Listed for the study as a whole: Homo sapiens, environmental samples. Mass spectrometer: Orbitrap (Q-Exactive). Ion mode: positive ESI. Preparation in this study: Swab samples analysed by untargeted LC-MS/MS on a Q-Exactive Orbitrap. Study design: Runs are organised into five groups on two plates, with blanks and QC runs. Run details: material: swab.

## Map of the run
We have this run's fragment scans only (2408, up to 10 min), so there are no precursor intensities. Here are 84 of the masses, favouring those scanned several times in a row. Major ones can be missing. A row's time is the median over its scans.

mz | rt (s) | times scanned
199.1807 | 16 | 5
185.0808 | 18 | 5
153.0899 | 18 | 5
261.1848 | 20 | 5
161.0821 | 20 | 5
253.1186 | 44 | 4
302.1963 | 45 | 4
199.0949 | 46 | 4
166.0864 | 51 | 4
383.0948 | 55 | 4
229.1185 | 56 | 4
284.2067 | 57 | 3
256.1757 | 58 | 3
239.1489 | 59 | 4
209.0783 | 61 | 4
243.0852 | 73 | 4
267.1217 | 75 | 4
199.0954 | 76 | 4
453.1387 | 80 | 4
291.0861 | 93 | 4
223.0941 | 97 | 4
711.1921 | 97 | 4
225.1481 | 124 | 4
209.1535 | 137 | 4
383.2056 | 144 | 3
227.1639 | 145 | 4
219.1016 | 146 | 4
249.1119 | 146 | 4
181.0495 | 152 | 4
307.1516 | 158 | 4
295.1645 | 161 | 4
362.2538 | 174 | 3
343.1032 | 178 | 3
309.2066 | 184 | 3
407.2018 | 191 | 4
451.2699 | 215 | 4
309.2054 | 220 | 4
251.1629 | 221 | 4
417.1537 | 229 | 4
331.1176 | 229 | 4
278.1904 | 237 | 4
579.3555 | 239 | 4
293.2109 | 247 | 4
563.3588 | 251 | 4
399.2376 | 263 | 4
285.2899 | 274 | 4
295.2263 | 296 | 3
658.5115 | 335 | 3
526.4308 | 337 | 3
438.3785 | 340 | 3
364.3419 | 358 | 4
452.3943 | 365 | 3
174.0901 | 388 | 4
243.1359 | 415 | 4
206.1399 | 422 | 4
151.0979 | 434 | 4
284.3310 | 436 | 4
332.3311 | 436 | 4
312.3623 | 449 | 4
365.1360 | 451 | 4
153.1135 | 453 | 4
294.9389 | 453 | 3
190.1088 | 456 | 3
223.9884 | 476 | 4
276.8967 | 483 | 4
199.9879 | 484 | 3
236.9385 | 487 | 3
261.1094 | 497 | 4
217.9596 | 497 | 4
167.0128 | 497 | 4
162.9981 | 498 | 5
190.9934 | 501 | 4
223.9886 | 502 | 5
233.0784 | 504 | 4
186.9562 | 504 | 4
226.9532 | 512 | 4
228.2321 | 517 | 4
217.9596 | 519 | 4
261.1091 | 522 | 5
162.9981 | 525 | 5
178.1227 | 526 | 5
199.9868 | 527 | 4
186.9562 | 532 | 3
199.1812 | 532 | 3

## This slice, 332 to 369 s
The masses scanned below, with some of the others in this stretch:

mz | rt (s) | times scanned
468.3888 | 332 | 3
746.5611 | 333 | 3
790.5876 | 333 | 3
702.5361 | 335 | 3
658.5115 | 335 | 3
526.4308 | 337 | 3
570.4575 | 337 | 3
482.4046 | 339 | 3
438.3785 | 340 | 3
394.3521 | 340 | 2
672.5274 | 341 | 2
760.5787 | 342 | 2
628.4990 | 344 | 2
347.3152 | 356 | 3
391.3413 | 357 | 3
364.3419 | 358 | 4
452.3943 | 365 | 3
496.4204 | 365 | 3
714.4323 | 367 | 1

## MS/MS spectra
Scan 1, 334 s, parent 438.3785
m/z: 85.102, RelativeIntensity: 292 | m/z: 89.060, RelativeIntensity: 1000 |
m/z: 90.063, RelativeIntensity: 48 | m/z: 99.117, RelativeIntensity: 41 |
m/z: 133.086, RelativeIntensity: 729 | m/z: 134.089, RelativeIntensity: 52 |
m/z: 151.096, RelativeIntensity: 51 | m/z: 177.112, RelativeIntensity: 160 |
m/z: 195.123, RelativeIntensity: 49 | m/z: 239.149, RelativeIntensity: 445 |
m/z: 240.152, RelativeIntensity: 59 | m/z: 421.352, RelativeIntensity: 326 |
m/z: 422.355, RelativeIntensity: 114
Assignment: C23H52NO6+; most likely C23H48O6 as [M+NH4]+. No structure assigned.
Assigned peaks:
- 421.352 C23H49O6+ (loss of NH3)
- 239.149 C10H23O6+
- 195.123 C8H19O5+
- 151.096 C6H15O4+
- 99.117 C7H15+
- 85.102 C6H13+

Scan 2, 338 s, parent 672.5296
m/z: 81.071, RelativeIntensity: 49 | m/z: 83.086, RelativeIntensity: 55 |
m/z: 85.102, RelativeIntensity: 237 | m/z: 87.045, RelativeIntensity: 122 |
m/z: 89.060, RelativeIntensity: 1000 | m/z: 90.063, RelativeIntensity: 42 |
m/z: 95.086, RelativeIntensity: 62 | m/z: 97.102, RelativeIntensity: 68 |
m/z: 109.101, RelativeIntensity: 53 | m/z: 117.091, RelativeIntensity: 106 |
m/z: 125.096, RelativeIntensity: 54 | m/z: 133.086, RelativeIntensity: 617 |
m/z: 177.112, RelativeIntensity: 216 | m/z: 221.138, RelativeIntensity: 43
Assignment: C34H74NO11+; most likely C34H70O11 as [M+NH4]+. No structure assigned. Likely class: Organooxygen compounds.
Assigned peaks:
- 221.138 C10H21O5+
- 177.112 C8H17O4+
- 133.086 C6H13O3+
- 125.096 C8H13O+
- 117.091 C6H13O2+
- 109.101 C8H13+
- 97.102 C7H13+
- 95.086 C7H11+
- 89.060 C4H9O2+
- 87.045 C4H7O2+
- 85.102 C6H13+
- 83.086 C6H11+
- 81.071 C6H9+
Structure candidates for C34H70O11 [M+NH4]+, most likely first:
- 0.50 CCCCCCCCCCCCCCOCCOCCOCCOCCOCCOCCOCCOCCOCCOCCO
- 0.50 something else

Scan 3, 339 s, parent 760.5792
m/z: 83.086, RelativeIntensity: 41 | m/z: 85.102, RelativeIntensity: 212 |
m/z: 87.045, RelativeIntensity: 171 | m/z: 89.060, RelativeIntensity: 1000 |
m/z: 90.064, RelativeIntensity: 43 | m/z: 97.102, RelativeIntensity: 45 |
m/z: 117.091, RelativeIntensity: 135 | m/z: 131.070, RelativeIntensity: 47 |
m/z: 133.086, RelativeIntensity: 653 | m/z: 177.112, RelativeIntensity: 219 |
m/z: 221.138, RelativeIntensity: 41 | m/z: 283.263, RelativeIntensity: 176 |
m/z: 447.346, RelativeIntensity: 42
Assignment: C38H82NO13+; most likely C38H78O13 as [M+NH4]+. No structure assigned. Likely class: Organooxygen compounds.
Assigned peaks:
- 283.263 C18H35O2+
- 221.138 C10H21O5+
- 177.112 C8H17O4+
- 133.086 C6H13O3+
- 131.070 C6H11O3+
- 117.091 C6H13O2+
- 97.102 C7H13+
- 89.060 C4H9O2+
- 87.045 C4H7O2+
- 85.102 C6H13+
- 83.086 C6H11+

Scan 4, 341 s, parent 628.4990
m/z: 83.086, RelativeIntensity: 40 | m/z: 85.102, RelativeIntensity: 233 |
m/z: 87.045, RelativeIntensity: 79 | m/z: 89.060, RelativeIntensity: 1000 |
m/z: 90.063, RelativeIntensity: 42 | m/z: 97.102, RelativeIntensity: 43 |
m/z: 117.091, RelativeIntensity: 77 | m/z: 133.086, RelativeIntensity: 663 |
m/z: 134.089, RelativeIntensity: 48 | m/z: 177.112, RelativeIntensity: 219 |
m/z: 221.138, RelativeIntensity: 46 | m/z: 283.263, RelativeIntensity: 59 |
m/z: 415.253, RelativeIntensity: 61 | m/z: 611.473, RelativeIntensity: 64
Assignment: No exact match. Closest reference: Polidocanol, CCCCCCCCCCCCOCCOCCOCCOCCOCCOCCOCCOCCOCCO ([M+NH4]+ 600.4681), shifted by +28.0313 (+C2H4). So [M+NH4]+ of C32H66O10. Reads as C2H4 more (chain two carbons longer, or two methyls). The scaffold is a hypothesis.
Assigned peaks:
- 611.473 C32H67O10+ (loss of NH3)
- 415.253 C18H39O10+
- 221.138 C10H21O5+
- 177.112 C8H17O4+
- 133.086 C6H13O3+
- 117.091 C6H13O2+
- 97.102 C7H13+
- 89.060 C4H9O2+
- 87.045 C4H7O2+
- 85.102 C6H13+
- 83.086 C6H11+

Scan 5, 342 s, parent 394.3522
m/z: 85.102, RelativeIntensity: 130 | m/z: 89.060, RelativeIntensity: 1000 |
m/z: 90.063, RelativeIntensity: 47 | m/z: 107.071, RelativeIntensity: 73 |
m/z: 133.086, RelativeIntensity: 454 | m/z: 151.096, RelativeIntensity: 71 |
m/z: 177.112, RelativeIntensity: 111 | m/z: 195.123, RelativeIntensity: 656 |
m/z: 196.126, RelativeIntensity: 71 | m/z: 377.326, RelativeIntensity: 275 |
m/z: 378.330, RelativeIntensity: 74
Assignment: C21H48NO5+; most likely C21H44O5 as [M+NH4]+. No structure assigned. Likely class: Organooxygen compounds.
Assigned peaks:
- 377.326 C21H45O5+ (loss of NH3)
- 195.123 C8H19O5+
- 151.096 C6H15O4+
- 107.071 C4H11O3+
- 85.102 C6H13+

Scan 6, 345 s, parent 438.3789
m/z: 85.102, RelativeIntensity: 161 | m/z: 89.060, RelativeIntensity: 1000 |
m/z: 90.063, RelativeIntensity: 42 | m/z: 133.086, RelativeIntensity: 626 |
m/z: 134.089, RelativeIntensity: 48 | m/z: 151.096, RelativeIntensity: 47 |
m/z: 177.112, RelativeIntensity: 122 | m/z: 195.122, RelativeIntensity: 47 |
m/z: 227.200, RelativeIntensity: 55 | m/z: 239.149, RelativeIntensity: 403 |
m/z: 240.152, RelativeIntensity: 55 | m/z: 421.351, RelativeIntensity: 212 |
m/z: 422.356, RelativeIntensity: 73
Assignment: C23H52NO6+; most likely C23H48O6 as [M+NH4]+. No structure assigned. Likely class: Organooxygen compounds.
Assigned peaks:
- 421.351 C23H49O6+ (loss of NH3)
- 239.149 C10H23O6+
- 227.200 C14H27O2+
- 195.122 C8H19O5+
- 151.096 C6H15O4+
- 85.102 C6H13+

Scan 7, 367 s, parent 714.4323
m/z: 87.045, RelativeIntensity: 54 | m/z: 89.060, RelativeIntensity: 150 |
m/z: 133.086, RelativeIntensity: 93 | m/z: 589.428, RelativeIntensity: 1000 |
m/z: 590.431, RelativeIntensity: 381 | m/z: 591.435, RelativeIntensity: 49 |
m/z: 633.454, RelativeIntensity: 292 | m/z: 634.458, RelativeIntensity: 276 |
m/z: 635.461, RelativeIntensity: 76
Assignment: Fragments with one fitting formula: 133.086 C6H13O3+, 89.060 C4H9O2+, 87.045 C4H7O2+. Tentative formulas, best first: C37H65NO10P+ 0.11. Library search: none.

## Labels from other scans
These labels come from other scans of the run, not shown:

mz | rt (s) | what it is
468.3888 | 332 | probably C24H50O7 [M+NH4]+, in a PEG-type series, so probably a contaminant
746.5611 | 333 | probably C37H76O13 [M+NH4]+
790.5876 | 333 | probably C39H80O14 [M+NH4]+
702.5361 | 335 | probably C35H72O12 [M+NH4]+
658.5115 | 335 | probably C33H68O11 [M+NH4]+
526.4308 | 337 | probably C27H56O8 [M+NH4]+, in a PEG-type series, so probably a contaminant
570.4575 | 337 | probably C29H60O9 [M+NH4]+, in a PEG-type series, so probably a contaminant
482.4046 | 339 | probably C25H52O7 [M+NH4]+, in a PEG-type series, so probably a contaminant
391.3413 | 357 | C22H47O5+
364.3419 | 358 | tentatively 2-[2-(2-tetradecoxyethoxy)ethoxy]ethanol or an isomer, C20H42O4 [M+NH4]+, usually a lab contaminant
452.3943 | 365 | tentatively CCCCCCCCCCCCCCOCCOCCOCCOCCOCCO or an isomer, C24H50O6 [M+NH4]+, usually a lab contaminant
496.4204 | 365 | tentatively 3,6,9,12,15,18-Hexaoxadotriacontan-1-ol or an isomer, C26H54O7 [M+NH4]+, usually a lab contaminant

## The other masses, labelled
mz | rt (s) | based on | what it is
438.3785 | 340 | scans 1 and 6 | probably C23H48O6 [M+NH4]+, in a PEG-type series, so probably a contaminant
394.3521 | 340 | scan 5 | probably C21H44O5 [M+NH4]+, in a PEG-type series, so probably a contaminant
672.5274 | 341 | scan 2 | probably C34H70O11 [M+NH4]+, in a PEG-type series, so probably a contaminant
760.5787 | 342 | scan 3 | probably C38H78O13 [M+NH4]+, in a PEG-type series, so probably a contaminant
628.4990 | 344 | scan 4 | probably C32H66O10 [M+NH4]+, in a PEG-type series, so probably a contaminant
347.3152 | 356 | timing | probably [M+H]+ of the molecule that gives 364.3419 (tentatively 2-[2-(2-tetradecoxyethoxy)ethoxy]ethanol or an isomer), usually a lab contaminant
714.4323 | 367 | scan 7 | unknown

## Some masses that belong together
- At 358 s, 2 masses probably come from one molecule, tentatively 2-[2-(2-tetradecoxyethoxy)ethoxy]ethanol or an isomer (C20H42O4), usually a lab contaminant: 364.3419 [M+NH4]+ and 347.3152 [M+H]+.